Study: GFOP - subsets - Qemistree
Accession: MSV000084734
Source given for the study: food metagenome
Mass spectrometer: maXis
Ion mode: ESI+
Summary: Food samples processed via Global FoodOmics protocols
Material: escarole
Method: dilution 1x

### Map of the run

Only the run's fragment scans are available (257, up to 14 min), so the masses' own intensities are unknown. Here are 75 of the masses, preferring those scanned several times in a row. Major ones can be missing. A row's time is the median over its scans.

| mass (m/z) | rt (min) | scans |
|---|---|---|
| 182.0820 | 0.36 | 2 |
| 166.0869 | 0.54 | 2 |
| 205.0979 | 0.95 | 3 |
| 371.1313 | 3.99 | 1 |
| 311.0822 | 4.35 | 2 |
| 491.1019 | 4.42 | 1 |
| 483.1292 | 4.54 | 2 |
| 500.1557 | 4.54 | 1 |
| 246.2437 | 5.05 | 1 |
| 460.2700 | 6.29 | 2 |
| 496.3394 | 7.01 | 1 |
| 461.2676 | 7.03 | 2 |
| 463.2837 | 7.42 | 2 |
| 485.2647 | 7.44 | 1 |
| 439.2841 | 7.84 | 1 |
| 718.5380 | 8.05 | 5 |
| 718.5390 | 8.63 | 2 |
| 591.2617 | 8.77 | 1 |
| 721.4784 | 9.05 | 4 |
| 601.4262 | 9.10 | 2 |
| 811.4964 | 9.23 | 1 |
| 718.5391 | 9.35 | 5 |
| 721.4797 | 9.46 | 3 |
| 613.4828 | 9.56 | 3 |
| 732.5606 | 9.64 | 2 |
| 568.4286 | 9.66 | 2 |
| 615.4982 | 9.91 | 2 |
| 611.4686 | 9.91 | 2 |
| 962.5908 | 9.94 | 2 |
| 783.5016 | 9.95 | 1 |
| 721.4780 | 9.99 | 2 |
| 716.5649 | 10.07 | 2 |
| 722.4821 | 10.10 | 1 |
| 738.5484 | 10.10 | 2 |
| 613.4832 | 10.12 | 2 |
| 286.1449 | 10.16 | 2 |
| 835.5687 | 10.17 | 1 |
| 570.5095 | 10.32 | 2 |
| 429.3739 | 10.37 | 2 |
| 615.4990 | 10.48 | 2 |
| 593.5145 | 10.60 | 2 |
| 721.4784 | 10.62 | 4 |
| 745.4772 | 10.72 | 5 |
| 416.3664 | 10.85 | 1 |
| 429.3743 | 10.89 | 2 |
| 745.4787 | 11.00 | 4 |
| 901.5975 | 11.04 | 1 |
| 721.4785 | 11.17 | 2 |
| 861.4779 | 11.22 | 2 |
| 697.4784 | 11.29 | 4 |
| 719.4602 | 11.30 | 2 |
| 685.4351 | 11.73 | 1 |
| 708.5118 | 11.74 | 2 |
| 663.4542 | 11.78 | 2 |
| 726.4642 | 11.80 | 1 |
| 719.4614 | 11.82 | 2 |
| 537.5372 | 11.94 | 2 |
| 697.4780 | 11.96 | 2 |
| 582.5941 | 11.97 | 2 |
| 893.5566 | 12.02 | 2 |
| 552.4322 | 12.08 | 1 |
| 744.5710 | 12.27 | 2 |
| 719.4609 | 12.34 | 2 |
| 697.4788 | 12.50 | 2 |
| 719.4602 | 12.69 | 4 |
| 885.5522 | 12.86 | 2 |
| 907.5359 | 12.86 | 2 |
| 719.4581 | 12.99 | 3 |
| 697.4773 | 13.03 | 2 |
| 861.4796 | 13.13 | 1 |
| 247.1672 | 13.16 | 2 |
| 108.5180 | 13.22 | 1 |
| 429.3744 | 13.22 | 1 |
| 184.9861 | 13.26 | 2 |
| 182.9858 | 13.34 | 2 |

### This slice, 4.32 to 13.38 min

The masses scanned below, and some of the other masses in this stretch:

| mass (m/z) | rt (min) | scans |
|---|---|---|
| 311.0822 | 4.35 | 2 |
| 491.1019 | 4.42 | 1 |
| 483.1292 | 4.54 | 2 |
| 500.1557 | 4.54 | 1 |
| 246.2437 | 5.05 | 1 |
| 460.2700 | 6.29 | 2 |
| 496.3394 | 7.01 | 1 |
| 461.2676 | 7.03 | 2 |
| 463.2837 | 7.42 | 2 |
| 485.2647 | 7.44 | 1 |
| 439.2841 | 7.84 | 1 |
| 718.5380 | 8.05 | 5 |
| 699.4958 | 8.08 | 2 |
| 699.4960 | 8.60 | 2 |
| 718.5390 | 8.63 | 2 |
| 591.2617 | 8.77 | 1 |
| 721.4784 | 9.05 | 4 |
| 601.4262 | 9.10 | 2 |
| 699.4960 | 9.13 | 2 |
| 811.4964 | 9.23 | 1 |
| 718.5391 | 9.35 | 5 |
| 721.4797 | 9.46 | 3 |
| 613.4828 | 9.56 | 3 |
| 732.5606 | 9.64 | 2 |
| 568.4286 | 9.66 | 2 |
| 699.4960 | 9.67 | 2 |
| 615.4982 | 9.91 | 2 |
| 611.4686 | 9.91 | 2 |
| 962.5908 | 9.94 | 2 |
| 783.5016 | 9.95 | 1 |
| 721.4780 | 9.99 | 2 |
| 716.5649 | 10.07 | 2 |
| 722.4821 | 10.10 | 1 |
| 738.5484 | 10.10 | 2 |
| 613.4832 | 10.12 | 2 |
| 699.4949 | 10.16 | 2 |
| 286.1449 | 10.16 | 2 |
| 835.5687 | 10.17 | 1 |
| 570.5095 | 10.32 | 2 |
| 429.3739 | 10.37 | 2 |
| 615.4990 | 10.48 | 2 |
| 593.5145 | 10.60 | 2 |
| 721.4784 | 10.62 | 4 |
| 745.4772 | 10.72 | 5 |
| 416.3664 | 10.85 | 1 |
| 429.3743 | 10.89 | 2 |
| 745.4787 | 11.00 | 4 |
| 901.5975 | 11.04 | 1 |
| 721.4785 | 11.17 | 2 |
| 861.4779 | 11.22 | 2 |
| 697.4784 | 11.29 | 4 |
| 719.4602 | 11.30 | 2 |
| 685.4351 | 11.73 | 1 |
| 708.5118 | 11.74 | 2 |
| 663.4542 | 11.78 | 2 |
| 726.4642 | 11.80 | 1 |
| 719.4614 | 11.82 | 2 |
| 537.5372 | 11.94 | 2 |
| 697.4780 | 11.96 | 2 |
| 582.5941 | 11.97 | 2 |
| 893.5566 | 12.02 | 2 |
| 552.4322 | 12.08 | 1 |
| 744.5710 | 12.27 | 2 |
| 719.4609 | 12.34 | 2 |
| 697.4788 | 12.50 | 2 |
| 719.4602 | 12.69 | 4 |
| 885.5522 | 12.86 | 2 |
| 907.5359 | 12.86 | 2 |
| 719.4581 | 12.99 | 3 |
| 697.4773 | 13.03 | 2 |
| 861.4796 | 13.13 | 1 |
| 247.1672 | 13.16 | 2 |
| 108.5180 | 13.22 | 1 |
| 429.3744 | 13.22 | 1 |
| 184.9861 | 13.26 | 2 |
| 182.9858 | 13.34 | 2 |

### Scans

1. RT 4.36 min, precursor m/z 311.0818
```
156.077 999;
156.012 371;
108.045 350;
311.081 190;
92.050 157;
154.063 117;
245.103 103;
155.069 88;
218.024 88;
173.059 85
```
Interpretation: Likely Sulfadimethoxine, COc1cc(NS(=O)(=O)c2ccc(N)cc2)nc(OC)n1 (C12H14N4O4S, [M+H]+). Confidence 0.79. Class: Benzene and substituted derivatives.
Peak assignments: 92.050 C6H6N+ (*c1ccc(N)cc1) | 108.045 C6H6NO+ | 156.012 C6H6NO2S+ (*S(=O)(=O)c1ccc(N)cc1) | 156.077 C6H10N3O2+ (*Nc1cc(OC)nc(OC)n1) | 218.024 C6H8N3O4S+ (*S(=O)(=O)Nc1cc(OC)nc(OC)n1) | 245.103 C12H13N4O2+ (H2O2S lost) | 311.081 precursor
Ranked candidates for C12H14N4O4S [M+H]+: Sulfadimethoxine, COc1cc(NS(=O)(=O)c2ccc(N)cc2)nc(OC)n1, p=0.79 | sulphamoprine, COc1cc(OC)nc(NS(=O)(=O)c2ccc(N)cc2)n1, p=0.09 | Sulfadoxine, COc1ncnc(NS(=O)(=O)c2ccc(N)cc2)c1OC, p=0.05 | none of these, p=0.07

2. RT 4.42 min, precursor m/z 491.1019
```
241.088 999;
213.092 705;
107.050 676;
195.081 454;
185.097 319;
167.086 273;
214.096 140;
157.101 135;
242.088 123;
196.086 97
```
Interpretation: Ion C23H23O10S+, likely [M+H]+ of C23H22O10S; structure open. Confidence 0.98.
Peak assignments: 107.050 C7H7O+ | 157.101 C12H13+ | 167.086 C13H11+ | 185.097 C13H13O+ | 195.081 C14H11O+ | 213.092 C14H13O2+ | 241.088 C15H13O3+
Ranked candidates for C23H22O10S [M+H]+: C=C1C(=O)OC2C3C(COS(=O)(=O)O)=CC(=O)C3=C(C)CC(OC(=O)Cc3ccc(O)cc3)C12, p=0.28 | C=C1C(=O)OC2C3C(COC(=O)Cc4ccc(O)cc4)=CC(=O)C3=C(C)CC(OS(=O)(=O)O)C12, p=0.21 | none of these, p=0.51

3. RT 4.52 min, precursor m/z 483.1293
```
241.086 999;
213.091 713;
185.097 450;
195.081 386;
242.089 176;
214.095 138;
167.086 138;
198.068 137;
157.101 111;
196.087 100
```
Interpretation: Likely lactucopicrin, C=C1C(=O)OC2C3C(COC(=O)C(=O)O)=CC(=O)C3=C(C)CC(OC(=O)Cc3ccc(O)cc3)C12 or a close isomer (C25H22O10, [M+H]+). Confidence 0.80.
Peak assignments: 157.101 C12H13+ | 167.086 C13H11+ | 185.097 C13H13O+ | 195.081 C14H11O+ | 198.068 C13H10O2+• | 213.091 C14H13O2+ | 241.086 C15H13O3+
Ranked candidates for C25H22O10 [M+H]+: lactucopicrin, C=C1C(=O)OC2C3C(COC(=O)C(=O)O)=CC(=O)C3=C(C)CC(OC(=O)Cc3ccc(O)cc3)C12, p=0.48 | none of these, p=0.52

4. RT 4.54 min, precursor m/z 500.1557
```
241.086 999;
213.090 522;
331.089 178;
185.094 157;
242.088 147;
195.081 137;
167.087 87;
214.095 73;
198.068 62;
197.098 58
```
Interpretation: Comes out with scan 3, and the two masses fit one molecule, C25H22O10, as [M+H]+ there and [M+NH4]+ here. [M+NH4]+ of C25H22O10; a weak lead is lactucopicrin, C=C1C(=O)OC2C3C(COC(=O)C(=O)O)=CC(=O)C3=C(C)CC(OC(=O)Cc3ccc(O)cc3)C12 or something close to it. Confidence 0.62.
Peak assignments: 167.087 C13H11+ | 195.081 C14H11O+ | 197.098 C14H13O+ | 241.086 C15H13O3+ | 331.089 C13H17NO9+•
Ranked candidates for C25H22O10 [M+NH4]+: lactucopicrin, C=C1C(=O)OC2C3C(COC(=O)C(=O)O)=CC(=O)C3=C(C)CC(OC(=O)Cc3ccc(O)cc3)C12, p=0.18 | none of these, p=0.82

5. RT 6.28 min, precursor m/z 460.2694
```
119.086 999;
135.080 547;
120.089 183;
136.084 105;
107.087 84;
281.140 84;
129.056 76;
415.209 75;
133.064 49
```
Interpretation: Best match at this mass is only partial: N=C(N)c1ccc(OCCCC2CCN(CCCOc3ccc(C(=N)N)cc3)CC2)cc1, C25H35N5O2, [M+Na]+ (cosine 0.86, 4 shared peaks). No formula scored well. Small ions: 129.056 C6H9O3+, 119.086 C9H11+, 107.087 C8H11+.

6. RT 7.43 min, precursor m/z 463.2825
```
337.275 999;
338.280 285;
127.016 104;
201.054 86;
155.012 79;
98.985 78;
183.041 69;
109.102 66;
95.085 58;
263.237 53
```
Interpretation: [M+H]+ of C23H43O7P; a weak lead is CCCCCC=CCC=CCCCCCCCC(=O)OCC(O)COP(=O)(O)OCC or something close to it. Confidence 0.53. Class: Glycerophospholipids.
Peak assignments: 95.085 C7H11+ | 98.985 H4O4P+ | 109.102 C8H13+ | 127.016 C2H8O4P+ | 155.012 C3H8O5P+ | 183.041 C5H12O5P+ | 263.237 C18H31O+ | 337.275 C21H37O3+ (C2H7O4P lost)
Ranked candidates for C23H43O7P [M+H]+: CCCCCC=CCC=CCCCCCCCC(=O)OCC(O)COP(=O)(O)OCC, p=0.41 | CCCCCC=CCC=CCCCCCCCC(=O)OC(CO)COP(=O)(O)OCC (in silico), p=0.05 | none of these, p=0.54

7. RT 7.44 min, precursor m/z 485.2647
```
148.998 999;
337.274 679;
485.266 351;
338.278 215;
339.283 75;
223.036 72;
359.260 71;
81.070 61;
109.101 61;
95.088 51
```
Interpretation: Comes out with scan 6, and together they fit one molecule, C23H43O7P, as [M+H]+ there and [M+Na]+ here. [M+Na]+ of C23H43O7P; a weak lead is CCCCCC=CCC=CCCCCCCCC(=O)OCC(O)COP(=O)(O)OCC or something close to it. Confidence 0.52.
Peak assignments: 81.070 C6H9+ | 109.101 C8H13+ | 148.998 C2H7NaO4P+ | 223.036 C5H13NaO6P+ | 485.266 precursor
Ranked candidates for C23H43O7P [M+Na]+: CCCCCC=CCC=CCCCCCCCC(=O)OCC(O)COP(=O)(O)OCC, p=0.35 | CCCCCC=CCC=CCCCCCCCC(=O)OCC(O)COP(=O)(OC)OC (in silico), p=0.07 | none of these, p=0.58

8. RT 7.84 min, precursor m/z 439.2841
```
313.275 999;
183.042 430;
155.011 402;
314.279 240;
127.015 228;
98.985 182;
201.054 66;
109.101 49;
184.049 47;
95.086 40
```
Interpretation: [M+H]+ of C21H43O7P; a weak lead is CCCCCCCCCCCCCCCC(=O)OCC(O)COP(=O)(O)OCC or something close to it. Confidence 0.69. Class: Glycerophospholipids.
Peak assignments: 98.985 H4O4P+ | 109.101 C8H13+ | 127.015 C2H8O4P+ | 155.011 C3H8O5P+ | 183.042 C5H12O5P+ | 313.275 C19H37O3+ (C2H7O4P lost)

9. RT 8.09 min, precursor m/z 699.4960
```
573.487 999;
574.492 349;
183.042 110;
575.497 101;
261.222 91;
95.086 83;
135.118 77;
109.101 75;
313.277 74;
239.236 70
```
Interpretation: [M+H]+ of C39H71O8P; a weak lead is CCC=CCC=CCC=CCCCCCCCC(=O)OC(COC(=O)CCCCCCCCCCCCCCC)COP(=O)(O)OCC or something close to it. Confidence 0.68. Class: Glycerophospholipids.
Peak assignments: 95.086 C7H11+ | 109.101 C8H13+ | 135.118 C10H15+ | 183.042 C5H12O5P+ | 239.236 C16H31O+ | 261.222 C18H29O+ | 313.277 C19H37O3+ | 573.487 C37H65O4+ (C2H7O4P lost)

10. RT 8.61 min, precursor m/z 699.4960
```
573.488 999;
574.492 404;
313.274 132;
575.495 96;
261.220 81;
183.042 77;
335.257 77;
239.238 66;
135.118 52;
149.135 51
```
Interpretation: [M+H]+ of C39H71O8P; a weak lead is CCC=CCC=CCC=CCCCCCCCC(=O)OC(COC(=O)CCCCCCCCCCCCCCC)COP(=O)(O)OCC or something close to it. Confidence 0.68. Class: Glycerophospholipids.
Peak assignments: 135.118 C10H15+ | 183.042 C5H12O5P+ | 239.238 C16H31O+ | 313.274 C19H37O3+ | 573.488 C37H65O4+ (C2H7O4P lost)

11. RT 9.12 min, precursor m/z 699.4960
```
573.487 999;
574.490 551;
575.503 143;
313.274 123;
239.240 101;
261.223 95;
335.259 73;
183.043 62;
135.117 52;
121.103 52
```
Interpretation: [M+H]+ of C39H71O8P; a weak lead is CCC=CCC=CCC=CCCCCCCCC(=O)OC(COC(=O)CCCCCCCCCCCCCCC)COP(=O)(O)OCC or something close to it. Confidence 0.68. Class: Glycerophospholipids.
Peak assignments: 121.103 C9H13+ | 135.117 C10H15+ | 183.043 C5H12O5P+ | 239.240 C16H31O+ | 261.223 C18H29O+ | 313.274 C19H37O3+ | 335.259 C21H35O3+ | 573.487 C37H65O4+ (C2H7O4P lost) | 575.503 C37H67O4+ (C2H5O4P lost)

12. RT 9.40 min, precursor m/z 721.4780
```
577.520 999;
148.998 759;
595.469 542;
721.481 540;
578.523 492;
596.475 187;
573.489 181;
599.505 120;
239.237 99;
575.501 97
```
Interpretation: Best ion formula, uncertain: C39H71NaO8P+. Confidence 0.58.
Peak assignments: 148.998 C2H7NaO4P+ | 239.237 C16H31O+ | 599.505 C37H68NaO4+ (C2H3O4P lost) | 721.481 precursor

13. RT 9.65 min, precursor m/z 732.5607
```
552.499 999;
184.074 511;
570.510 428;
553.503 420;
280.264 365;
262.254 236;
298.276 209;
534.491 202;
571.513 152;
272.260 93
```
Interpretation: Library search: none. No formula scored well. Neutral losses: C6H10O5 to 570.510, C6H12O6 to 552.499.

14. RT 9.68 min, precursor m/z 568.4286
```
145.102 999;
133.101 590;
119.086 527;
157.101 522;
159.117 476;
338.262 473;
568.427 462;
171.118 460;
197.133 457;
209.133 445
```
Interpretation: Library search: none. Ranked ion formulas (unconfirmed): C36H59NO2P+ 0.09. Small ions: 171.118 C13H15+, 159.117 C12H15+, 157.101 C12H13+, 145.102 C11H13+, 133.101 C10H13+, 119.086 C9H11+.

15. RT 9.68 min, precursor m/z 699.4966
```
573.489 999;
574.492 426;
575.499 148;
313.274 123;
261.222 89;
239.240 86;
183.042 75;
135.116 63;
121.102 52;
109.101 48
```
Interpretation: [M+H]+ of C39H71O8P; a weak lead is CCC=CCC=CCC=CCCCCCCCC(=O)OC(COC(=O)CCCCCCCCCCCCCCC)COP(=O)(O)OCC or something close to it. Confidence 0.68. Class: Glycerophospholipids.
Peak assignments: 109.101 C8H13+ | 121.102 C9H13+ | 183.042 C5H12O5P+ | 261.222 C18H29O+ | 313.274 C19H37O3+ | 573.489 C37H65O4+ (C2H7O4P lost)

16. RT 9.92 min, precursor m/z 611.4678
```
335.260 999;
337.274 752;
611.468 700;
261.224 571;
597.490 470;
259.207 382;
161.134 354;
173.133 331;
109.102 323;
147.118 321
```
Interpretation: Best ion formula, uncertain: C39H63O5+.
Peak assignments: 109.102 C8H13+ | 147.118 C11H15+ | 161.134 C12H17+ | 173.133 C13H17+ | 259.207 C18H27O+ | 261.224 C18H29O+ | 335.260 C21H35O3+ | 337.274 C21H37O3+ | 611.468 precursor

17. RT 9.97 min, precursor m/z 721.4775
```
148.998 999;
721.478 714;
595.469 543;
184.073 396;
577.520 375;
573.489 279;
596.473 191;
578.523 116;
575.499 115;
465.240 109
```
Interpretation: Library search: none. Ranked ion formulas (unconfirmed): C39H71NaO8P+ 0.26.

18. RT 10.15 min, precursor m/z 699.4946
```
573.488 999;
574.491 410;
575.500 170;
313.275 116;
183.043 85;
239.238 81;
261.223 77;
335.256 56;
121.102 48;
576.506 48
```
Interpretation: [M+H]+ of C39H71O8P; a weak lead is CCC=CCC=CCC=CCCCCCCCC(=O)OC(COC(=O)CCCCCCCCCCCCCCC)COP(=O)(O)OCC or something close to it. Confidence 0.68. Class: Glycerophospholipids.
Peak assignments: 121.102 C9H13+ | 183.043 C5H12O5P+ | 239.238 C16H31O+ | 261.223 C18H29O+ | 313.275 C19H37O3+ | 573.488 C37H65O4+ (C2H7O4P lost)

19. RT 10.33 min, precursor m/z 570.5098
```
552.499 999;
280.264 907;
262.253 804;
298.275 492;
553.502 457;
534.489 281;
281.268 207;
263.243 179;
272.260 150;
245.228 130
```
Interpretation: Ion C34H68NO5+, likely [M+H]+ of C34H67NO5; structure open. Confidence 0.99.
Peak assignments: 245.228 C18H29+ | 262.253 C18H32N+ | 272.260 C16H34NO2+ | 280.264 C18H34NO+ | 298.275 C18H36NO2+ | 534.489 C34H64NO3+ (2 H2O lost) | 552.499 C34H66NO4+ (H2O lost)

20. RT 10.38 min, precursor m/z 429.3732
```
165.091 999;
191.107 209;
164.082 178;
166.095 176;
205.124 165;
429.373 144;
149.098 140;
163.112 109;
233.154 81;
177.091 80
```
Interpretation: Ion C29H49O2+, likely [M+H]+ of C29H48O2; structure open. Confidence 0.73.
Peak assignments: 163.112 C11H15O+ | 165.091 C10H13O2+ | 177.091 C11H13O2+ | 191.107 C12H15O2+ | 205.124 C13H17O2+ | 233.154 C15H21O2+ (C14H28 lost) | 429.373 precursor

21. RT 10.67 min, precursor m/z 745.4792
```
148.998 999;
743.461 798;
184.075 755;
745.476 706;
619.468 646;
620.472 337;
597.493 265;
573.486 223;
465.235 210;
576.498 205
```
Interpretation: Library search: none. No formula scored well.

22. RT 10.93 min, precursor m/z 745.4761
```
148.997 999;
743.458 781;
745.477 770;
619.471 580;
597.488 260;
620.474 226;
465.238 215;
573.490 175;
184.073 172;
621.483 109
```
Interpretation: Ion C41H71NaO8P+, likely [M+Na]+ of C41H71O8P; structure open. Confidence 0.91.
Peak assignments: 148.997 C2H7NaO4P+ | 465.238 C23H39NaO6P+ | 745.477 precursor

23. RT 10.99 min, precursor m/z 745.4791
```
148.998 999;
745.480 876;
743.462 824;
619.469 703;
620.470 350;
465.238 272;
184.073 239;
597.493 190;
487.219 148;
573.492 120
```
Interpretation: Ion C41H71NaO8P+, likely [M+Na]+ of C41H71O8P; structure open. Confidence 0.91.
Peak assignments: 148.998 C2H7NaO4P+ | 465.238 C23H39NaO6P+ | 597.493 C39H65O4+ (C2H6NaO4P lost) | 745.480 precursor

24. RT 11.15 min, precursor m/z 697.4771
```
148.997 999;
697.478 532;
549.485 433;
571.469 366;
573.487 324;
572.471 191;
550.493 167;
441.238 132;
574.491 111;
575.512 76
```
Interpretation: CCCCCCC=CCCCCCCCC(=O)OC(COC(=O)CCCCCCCCCCCCCCC)COP(=O)(O)OCC or a close isomer (C37H71O8P, [M+Na]+). Confidence 0.91. Class: Glycerophospholipids.
Peak assignments: 148.997 C2H7NaO4P+ | 441.238 C21H39NaO6P+ | 571.469 C35H64NaO4+ (C2H7O4P lost) | 573.487 C35H66NaO4+ (C2H5O4P lost) | 697.478 precursor
Ranked candidates for C37H71O8P [M+Na]+: CCCCCCC=CCCCCCCCC(=O)OC(COC(=O)CCCCCCCCCCCCCCC)COP(=O)(O)OCC, p=0.24 | CCCCCCCCC=CCCCCCCCC(=O)OC(COC(=O)CCCCCCCCCCCCC)COP(=O)(O)OCC, p=0.06 | CCCCC=CCCCCCCCC(=O)OC(COC(=O)CCCCCCCCCCCCCCCCC)COP(=O)(O)OCC, p=0.05 | CCCCCC=CCCCCCCCC(=O)OC(COC(=O)CCCCCCCCCCCCCCCC)COP(=O)(O)OCC, p=0.03 | none of these, p=0.62

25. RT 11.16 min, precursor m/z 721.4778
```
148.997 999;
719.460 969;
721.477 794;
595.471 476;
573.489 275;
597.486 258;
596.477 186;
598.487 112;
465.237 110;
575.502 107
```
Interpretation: Ion C39H71NaO8P+, likely [M+Na]+ of C39H71O8P; structure open. Confidence 0.91. Class: Glycerophospholipids. A better scan would help confirm this.
Peak assignments: 148.997 C2H7NaO4P+ | 465.237 C23H39NaO6P+ | 597.486 C37H66NaO4+ (C2H5O4P lost) | 721.477 precursor

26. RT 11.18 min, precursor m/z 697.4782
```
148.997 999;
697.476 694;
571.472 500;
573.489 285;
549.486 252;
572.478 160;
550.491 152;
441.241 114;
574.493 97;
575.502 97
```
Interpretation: CCCCCCC=CCCCCCCCC(=O)OC(COC(=O)CCCCCCCCCCCCCCC)COP(=O)(O)OCC or a close isomer (C37H71O8P, [M+Na]+). Confidence 0.90. Class: Glycerophospholipids.
Peak assignments: 148.997 C2H7NaO4P+ | 441.241 C21H39NaO6P+ | 549.486 C33H66NaO4+ (C4H5O4P lost) | 571.472 C35H64NaO4+ (C2H7O4P lost) | 573.489 C35H66NaO4+ (C2H5O4P lost) | 575.502 C35H68NaO4+ (C2H3O4P lost)
Ranked candidates for C37H71O8P [M+Na]+: CCCCCCC=CCCCCCCCC(=O)OC(COC(=O)CCCCCCCCCCCCCCC)COP(=O)(O)OCC, p=0.24 | CCCCCCCCC=CCCCCCCCC(=O)OC(COC(=O)CCCCCCCCCCCCC)COP(=O)(O)OCC, p=0.06 | CCCCC=CCCCCCCCC(=O)OC(COC(=O)CCCCCCCCCCCCCCCCC)COP(=O)(O)OCC, p=0.05 | CCCCCC=CCCCCCCCC(=O)OC(COC(=O)CCCCCCCCCCCCCCCC)COP(=O)(O)OCC, p=0.03 | none of these, p=0.62

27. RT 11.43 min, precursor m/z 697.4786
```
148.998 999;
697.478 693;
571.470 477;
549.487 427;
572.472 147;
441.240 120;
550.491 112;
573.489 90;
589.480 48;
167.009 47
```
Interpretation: CCCCCCC=CCCCCCCCC(=O)OC(COC(=O)CCCCCCCCCCCCCCC)COP(=O)(O)OCC or a close isomer (C37H71O8P, [M+Na]+). Confidence 0.92.
Peak assignments: 148.998 C2H7NaO4P+ | 167.009 C2H9NaO5P+ | 441.240 C21H39NaO6P+ | 571.470 C35H64NaO4+ (C2H7O4P lost) | 573.489 C35H66NaO4+ (C2H5O4P lost) | 589.480 C35H66NaO5+ (C2H5O3P lost) | 697.478 precursor
Ranked candidates for C37H71O8P [M+Na]+: CCCCCCC=CCCCCCCCC(=O)OC(COC(=O)CCCCCCCCCCCCCCC)COP(=O)(O)OCC, p=0.24 | CCCCCCCCC=CCCCCCCCC(=O)OC(COC(=O)CCCCCCCCCCCCC)COP(=O)(O)OCC, p=0.06 | CCCCC=CCCCCCCCC(=O)OC(COC(=O)CCCCCCCCCCCCCCCCC)COP(=O)(O)OCC, p=0.05 | CCCCCC=CCCCCCCCC(=O)OC(COC(=O)CCCCCCCCCCCCCCCC)COP(=O)(O)OCC, p=0.03 | none of these, p=0.62

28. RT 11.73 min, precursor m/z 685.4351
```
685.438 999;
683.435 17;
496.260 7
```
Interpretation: Composition C42H63NaO4P+; not identified further. This ion alone may not settle the call.

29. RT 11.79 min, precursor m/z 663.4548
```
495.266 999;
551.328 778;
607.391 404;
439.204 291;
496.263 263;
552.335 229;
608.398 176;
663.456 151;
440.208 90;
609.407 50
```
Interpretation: Neutral formula C42H63O4P ([M+H]+); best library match Tris(2,4-di-tert-butylphenyl)phosphate, SMILES CC(C)(C)c1ccc(OP(=O)(Oc2ccc(C(C)(C)C)cc2C(C)(C)C)Oc2ccc(C(C)(C)C)cc2C(C)(C)C)c(C(C)(C)C)c1. Belongs to Organic acids and derivatives / Organic phosphoric acids and derivatives.
Peak assignments: 439.204 C26H32O4P+ | 495.266 C30H40O4P+ (C12H24 lost) | 551.328 C34H48O4P+ (C8H16 lost) | 607.391 C38H56O4P+ (C4H8 lost) | 608.398 C38H57O4P+• | 663.456 precursor

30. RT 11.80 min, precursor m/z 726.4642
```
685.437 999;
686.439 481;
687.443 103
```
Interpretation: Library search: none. Ranked ion formulas (unconfirmed): C35H68NO14+ 0.25.

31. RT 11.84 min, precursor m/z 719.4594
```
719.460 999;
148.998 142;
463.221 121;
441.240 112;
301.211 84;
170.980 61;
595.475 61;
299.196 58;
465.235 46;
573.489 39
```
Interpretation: Ion C39H69NaO8P+, likely [M+Na]+ of C39H69O8P; structure open. Confidence 0.76. Class: Glycerophospholipids. A better scan would help confirm this.
Peak assignments: 148.998 C2H7NaO4P+ | 463.221 C23H37NaO6P+ | 595.475 C37H64NaO4+ (C2H5O4P lost) | 719.460 precursor

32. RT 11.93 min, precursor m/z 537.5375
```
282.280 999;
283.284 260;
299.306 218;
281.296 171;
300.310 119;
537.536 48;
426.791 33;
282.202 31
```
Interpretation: [M+H]+ of C34H68N2O2; a weak lead is N-[2-(hexadecanoylamino)ethyl]hexadecanamide, CCCCCCCCCCCCCCCC(=O)NCCNC(=O)CCCCCCCCCCCCCCC or something close to it. Confidence 0.68. Class: Fatty Acyls.
Peak assignments: 281.296 C18H37N2+ | 282.280 C18H36NO+ | 299.306 C18H39N2O+ | 537.536 precursor

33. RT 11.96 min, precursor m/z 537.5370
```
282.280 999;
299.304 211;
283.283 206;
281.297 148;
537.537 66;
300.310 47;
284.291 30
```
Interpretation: [M+H]+ of C34H68N2O2; a weak lead is N-[2-(hexadecanoylamino)ethyl]hexadecanamide, CCCCCCCCCCCCCCCC(=O)NCCNC(=O)CCCCCCCCCCCCCCC or something close to it. Confidence 0.68. Class: Fatty Acyls.
Peak assignments: 281.297 C18H37N2+ | 282.280 C18H36NO+ | 537.537 precursor

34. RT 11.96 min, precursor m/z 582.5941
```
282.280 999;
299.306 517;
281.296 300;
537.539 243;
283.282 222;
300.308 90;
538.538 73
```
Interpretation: Likely N-[2-(hexadecanoylamino)ethyl]octadecanamide, CCCCCCCCCCCCCCCCCC(=O)NCCNC(=O)CCCCCCCCCCCCCCC or a close isomer (C36H72N2O2, [M+NH4]+). Confidence 0.71.
Peak assignments: 281.296 C18H37N2+ | 282.280 C18H36NO+ | 299.306 C18H39N2O+ | 537.539 C34H69N2O2+ (C2H7N lost)

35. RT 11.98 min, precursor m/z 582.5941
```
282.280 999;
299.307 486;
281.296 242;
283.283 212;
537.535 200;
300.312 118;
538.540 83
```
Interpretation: Likely N-[2-(hexadecanoylamino)ethyl]octadecanamide, CCCCCCCCCCCCCCCCCC(=O)NCCNC(=O)CCCCCCCCCCCCCCC or a close isomer (C36H72N2O2, [M+NH4]+). Confidence 0.72.
Peak assignments: 281.296 C18H37N2+ | 282.280 C18H36NO+ | 299.307 C18H39N2O+ | 537.535 C34H69N2O2+ (C2H7N lost)

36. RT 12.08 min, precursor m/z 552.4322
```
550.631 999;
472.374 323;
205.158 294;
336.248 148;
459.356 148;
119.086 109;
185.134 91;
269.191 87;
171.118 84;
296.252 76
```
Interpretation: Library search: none. No formula scored well. Small ions: 171.118 C13H15+, 119.086 C9H11+.

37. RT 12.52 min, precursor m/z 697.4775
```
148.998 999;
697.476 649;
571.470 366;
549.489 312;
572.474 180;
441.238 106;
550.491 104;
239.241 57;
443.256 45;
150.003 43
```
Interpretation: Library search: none. Ranked ion formulas (unconfirmed): C37H71NaO8P+ 0.24.

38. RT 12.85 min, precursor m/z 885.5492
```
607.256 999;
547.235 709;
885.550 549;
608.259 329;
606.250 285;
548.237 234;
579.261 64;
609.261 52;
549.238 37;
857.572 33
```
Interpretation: Ion C55H73N4O6+, likely [M+H]+ of C55H72N4O6; structure open. Confidence 0.90.
Peak assignments: 547.235 C33H31N4O4+ | 579.261 C34H35N4O5+ | 606.250 C35H34N4O6+• | 607.256 C35H35N4O6+ | 885.550 precursor

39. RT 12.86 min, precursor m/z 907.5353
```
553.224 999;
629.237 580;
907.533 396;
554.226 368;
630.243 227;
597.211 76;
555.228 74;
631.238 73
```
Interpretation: Elutes with scan 38, and the two masses fit one molecule, C55H72N4O6, as [M+H]+ there and [M+Na]+ here. So this ion is probably C55H72N4NaO6+.
Peak assignments: 597.211 C34H30N4NaO5+ | 629.237 C35H34N4NaO6+ | 907.533 precursor
Ranked candidates for C55H72N4O6 [M+Na]+: Pheophytin-b, C=Cc1c(C)c2cc3nc(c4c5[nH]c(cc6nc(cc1[nH]2)C(C=O)=C6CC)c(C)c5C(=O)C4C(=O)OC)C(CCC(=O)OCC=C(C)CCCC(C)CCCC(C)CCCC(C)C)C3C, p=0.12 | none of these, p=0.88

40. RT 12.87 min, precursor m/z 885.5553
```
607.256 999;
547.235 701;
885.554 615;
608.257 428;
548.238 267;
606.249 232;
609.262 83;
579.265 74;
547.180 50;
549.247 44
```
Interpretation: Ion C55H73N4O6+, likely [M+H]+ of C55H72N4O6; structure open. Confidence 0.90. Class: Tetrapyrroles and derivatives.
Peak assignments: 547.235 C33H31N4O4+ | 579.265 C34H35N4O5+ | 606.249 C35H34N4O6+• | 607.256 C35H35N4O6+ | 885.554 precursor

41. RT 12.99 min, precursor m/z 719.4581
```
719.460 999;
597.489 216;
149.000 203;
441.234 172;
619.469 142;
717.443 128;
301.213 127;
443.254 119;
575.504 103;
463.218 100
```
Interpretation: Best ion formula, uncertain: C39H69NaO8P+. A better scan would help confirm this.

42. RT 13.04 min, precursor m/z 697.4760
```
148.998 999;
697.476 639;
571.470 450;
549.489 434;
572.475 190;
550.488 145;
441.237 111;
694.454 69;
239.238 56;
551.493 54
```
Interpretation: CCCCCCC=CCCCCCCCC(=O)OC(COC(=O)CCCCCCCCCCCCCCC)COP(=O)(O)OCC or a close isomer (C37H71O8P, [M+Na]+). Confidence 0.92. Class: Glycerophospholipids.
Peak assignments: 148.998 C2H7NaO4P+ | 239.238 C16H31O+ | 441.237 C21H39NaO6P+ | 571.470 C35H64NaO4+ (C2H7O4P lost) | 697.476 precursor
Ranked candidates for C37H71O8P [M+Na]+: CCCCCCC=CCCCCCCCC(=O)OC(COC(=O)CCCCCCCCCCCCCCC)COP(=O)(O)OCC, p=0.24 | CCCCCCCCC=CCCCCCCCC(=O)OC(COC(=O)CCCCCCCCCCCCC)COP(=O)(O)OCC, p=0.06 | CCCCC=CCCCCCCCC(=O)OC(COC(=O)CCCCCCCCCCCCCCCCC)COP(=O)(O)OCC, p=0.05 | CCCCCC=CCCCCCCCC(=O)OC(COC(=O)CCCCCCCCCCCCCCCC)COP(=O)(O)OCC, p=0.03 | none of these, p=0.62

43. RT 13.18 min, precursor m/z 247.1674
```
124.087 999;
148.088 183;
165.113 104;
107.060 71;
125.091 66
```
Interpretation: Best ion formula, uncertain: C12H19N6+. Confidence 0.74.
Peak assignments: 107.060 C6H7N2+ (C6H12N4 lost) | 124.087 C6H10N3+ (C6H9N3 lost) | 148.088 C8H10N3+ (C4H9N3 lost) | 165.113 C8H13N4+ (C4H6N2 lost)

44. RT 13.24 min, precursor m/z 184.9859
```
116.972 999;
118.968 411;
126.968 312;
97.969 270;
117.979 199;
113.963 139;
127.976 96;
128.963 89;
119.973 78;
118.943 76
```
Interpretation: Reads as inorganic or metal-containing ion. Confidence 0.80.

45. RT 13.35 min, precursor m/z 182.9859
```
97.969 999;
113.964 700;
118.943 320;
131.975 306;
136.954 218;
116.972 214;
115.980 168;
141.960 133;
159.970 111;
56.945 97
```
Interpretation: Reads as inorganic or metal-containing ion. Confidence 0.80.

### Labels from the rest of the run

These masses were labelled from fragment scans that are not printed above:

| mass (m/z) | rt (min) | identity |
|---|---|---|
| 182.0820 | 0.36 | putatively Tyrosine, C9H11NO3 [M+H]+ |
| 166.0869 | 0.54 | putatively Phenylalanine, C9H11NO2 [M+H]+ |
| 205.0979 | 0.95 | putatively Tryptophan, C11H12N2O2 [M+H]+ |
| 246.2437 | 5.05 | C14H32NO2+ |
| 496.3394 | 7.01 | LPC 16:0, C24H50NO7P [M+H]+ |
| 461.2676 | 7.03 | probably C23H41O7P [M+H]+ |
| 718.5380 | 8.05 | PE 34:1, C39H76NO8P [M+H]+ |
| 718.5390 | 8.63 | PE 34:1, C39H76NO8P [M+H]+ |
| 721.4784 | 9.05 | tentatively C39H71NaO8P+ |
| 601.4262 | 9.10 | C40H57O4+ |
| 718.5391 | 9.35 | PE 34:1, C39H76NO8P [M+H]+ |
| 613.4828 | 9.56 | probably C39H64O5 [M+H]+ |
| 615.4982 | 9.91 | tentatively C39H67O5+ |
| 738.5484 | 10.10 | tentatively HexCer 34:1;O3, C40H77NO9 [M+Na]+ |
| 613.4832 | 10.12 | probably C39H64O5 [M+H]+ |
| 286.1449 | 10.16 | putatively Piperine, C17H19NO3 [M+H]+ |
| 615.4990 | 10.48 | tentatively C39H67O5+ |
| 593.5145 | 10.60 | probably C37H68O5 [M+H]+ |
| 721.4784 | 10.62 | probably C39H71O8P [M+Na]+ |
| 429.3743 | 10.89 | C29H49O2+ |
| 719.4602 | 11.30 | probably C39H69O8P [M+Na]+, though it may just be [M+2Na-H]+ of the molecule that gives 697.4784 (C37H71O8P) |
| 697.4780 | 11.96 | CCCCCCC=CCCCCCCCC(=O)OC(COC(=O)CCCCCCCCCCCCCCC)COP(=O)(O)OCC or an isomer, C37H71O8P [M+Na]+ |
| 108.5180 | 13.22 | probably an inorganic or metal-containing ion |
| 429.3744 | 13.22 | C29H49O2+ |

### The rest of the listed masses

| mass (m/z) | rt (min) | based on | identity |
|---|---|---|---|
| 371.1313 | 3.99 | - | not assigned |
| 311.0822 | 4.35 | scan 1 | likely Sulfadimethoxine, C12H14N4O4S [M+H]+, often an added standard |
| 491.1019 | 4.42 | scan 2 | probably C23H22O10S [M+H]+ |
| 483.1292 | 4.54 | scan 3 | likely lactucopicrin or an isomer, C25H22O10 [M+H]+ |
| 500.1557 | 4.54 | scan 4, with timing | probably [M+NH4]+ of the molecule that gives 483.1292 (likely lactucopicrin or an isomer) |
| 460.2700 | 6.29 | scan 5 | not assigned |
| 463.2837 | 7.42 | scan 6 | tentatively CCCCCC=CCC=CCCCCCCCC(=O)OCC(O)COP(=O)(O)OCC or an isomer, C23H43O7P [M+H]+ |
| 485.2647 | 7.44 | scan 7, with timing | probably [M+Na]+ of the molecule that gives 463.2837 (tentatively CCCCCC=CCC=CCCCCCCCC(=O)OCC(O)COP(=O)(O)OCC or an isomer) |
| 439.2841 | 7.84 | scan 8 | tentatively CCCCCCCCCCCCCCCC(=O)OCC(O)COP(=O)(O)OCC or an isomer, C21H43O7P [M+H]+ |
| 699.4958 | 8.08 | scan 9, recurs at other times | tentatively CCC=CCC=CCC=CCCCCCCCC(=O)OC(COC(=O)CCCCCCCCCCCCCCC)COP(=O)(O)OCC or an isomer, C39H71O8P [M+H]+ (perhaps background, or a peak's tail) |
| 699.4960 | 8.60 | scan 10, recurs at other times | tentatively CCC=CCC=CCC=CCCCCCCCC(=O)OC(COC(=O)CCCCCCCCCCCCCCC)COP(=O)(O)OCC or an isomer, C39H71O8P [M+H]+ (perhaps background, or a peak's tail) |
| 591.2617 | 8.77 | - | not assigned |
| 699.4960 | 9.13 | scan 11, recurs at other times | tentatively CCC=CCC=CCC=CCCCCCCCC(=O)OC(COC(=O)CCCCCCCCCCCCCCC)COP(=O)(O)OCC or an isomer, C39H71O8P [M+H]+ (perhaps background, or a peak's tail) |
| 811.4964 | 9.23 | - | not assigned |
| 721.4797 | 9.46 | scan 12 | tentatively C39H71NaO8P+ |
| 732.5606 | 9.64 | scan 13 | not assigned |
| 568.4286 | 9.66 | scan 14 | not assigned |
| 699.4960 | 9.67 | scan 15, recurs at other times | tentatively CCC=CCC=CCC=CCCCCCCCC(=O)OC(COC(=O)CCCCCCCCCCCCCCC)COP(=O)(O)OCC or an isomer, C39H71O8P [M+H]+ (perhaps background, or a peak's tail) |
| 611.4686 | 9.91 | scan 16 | tentatively C39H63O5+ |
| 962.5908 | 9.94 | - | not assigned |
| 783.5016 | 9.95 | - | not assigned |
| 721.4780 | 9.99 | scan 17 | not assigned |
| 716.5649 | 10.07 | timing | probably [M+H]+ of the molecule that gives 738.5484 (tentatively HexCer 34:1;O3) |
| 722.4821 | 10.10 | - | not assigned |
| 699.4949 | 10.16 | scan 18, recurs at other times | tentatively CCC=CCC=CCC=CCCCCCCCC(=O)OC(COC(=O)CCCCCCCCCCCCCCC)COP(=O)(O)OCC or an isomer, C39H71O8P [M+H]+ (perhaps background, or a peak's tail) |
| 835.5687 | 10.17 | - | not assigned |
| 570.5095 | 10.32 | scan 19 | probably C34H67NO5 [M+H]+ |
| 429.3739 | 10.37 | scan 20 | probably C29H48O2 [M+H]+ |
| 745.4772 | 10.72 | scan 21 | not assigned |
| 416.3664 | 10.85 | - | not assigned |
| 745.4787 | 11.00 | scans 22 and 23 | probably C41H71O8P [M+Na]+ |
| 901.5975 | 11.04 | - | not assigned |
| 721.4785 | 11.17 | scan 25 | probably C39H71O8P [M+Na]+ |
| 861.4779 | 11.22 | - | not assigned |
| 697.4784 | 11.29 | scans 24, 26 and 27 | CCCCCCC=CCCCCCCCC(=O)OC(COC(=O)CCCCCCCCCCCCCCC)COP(=O)(O)OCC or an isomer, C37H71O8P [M+Na]+ |
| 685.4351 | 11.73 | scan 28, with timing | probably [M+Na]+ of the molecule that gives 663.4542 (putatively Tris(2,4-di-tert-butylphenyl)phosphate), usually a lab contaminant |
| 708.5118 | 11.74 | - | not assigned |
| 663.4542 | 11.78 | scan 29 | putatively Tris(2,4-di-tert-butylphenyl)phosphate, C42H63O4P [M+H]+, usually a lab contaminant |
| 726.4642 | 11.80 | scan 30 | not assigned |
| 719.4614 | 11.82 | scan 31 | probably C39H69O8P [M+Na]+ |
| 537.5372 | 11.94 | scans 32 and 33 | tentatively N-[2-(hexadecanoylamino)ethyl]hexadecanamide or an isomer, C34H68N2O2 [M+H]+, usually a lab contaminant |
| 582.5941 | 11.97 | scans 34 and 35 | likely N-[2-(hexadecanoylamino)ethyl]octadecanamide or an isomer, C36H72N2O2 [M+NH4]+, usually a lab contaminant |
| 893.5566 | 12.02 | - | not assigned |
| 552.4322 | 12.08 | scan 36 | not assigned |
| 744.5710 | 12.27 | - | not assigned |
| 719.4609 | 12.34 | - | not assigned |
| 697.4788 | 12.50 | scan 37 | not assigned |
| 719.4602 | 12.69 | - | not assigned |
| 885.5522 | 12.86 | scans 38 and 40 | probably C55H72N4O6 [M+H]+ |
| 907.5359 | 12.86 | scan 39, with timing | probably [M+Na]+ of the molecule that gives 885.5522 (C55H72N4O6) |
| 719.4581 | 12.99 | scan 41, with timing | tentatively C39H69NaO8P+, though it may just be [M+2Na-H]+ of the molecule that gives 697.4773 (C37H71O8P) |
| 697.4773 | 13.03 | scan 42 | CCCCCCC=CCCCCCCCC(=O)OC(COC(=O)CCCCCCCCCCCCCCC)COP(=O)(O)OCC or an isomer, C37H71O8P [M+Na]+ |
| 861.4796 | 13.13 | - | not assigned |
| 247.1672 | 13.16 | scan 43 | tentatively C12H19N6+ |
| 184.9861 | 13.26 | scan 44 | probably an inorganic or metal-containing ion |
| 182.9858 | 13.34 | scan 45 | probably an inorganic or metal-containing ion |

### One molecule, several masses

- At 4.54 min, 2 masses probably come from one molecule, likely lactucopicrin or an isomer (C25H22O10): 483.1292 [M+H]+ and 500.1557 [M+NH4]+.
- At 7.42 min, 2 masses probably come from one molecule, tentatively CCCCCC=CCC=CCCCCCCCC(=O)OCC(O)COP(=O)(O)OCC or an isomer (C23H43O7P): 463.2837 [M+H]+ and 485.2647 [M+Na]+.
- At 10.10 min, 2 masses probably come from one molecule, tentatively HexCer 34:1;O3 (C40H77NO9): 738.5484 [M+Na]+ and 716.5649 [M+H]+.
- At 11.78 min, 2 masses probably come from one molecule, putatively Tris(2,4-di-tert-butylphenyl)phosphate (C42H63O4P), usually a lab contaminant: 663.4542 [M+H]+ and 685.4351 [M+Na]+.
- At 12.86 min, 2 masses probably come from one molecule, C55H72N4O6: 885.5522 [M+H]+ and 907.5359 [M+Na]+.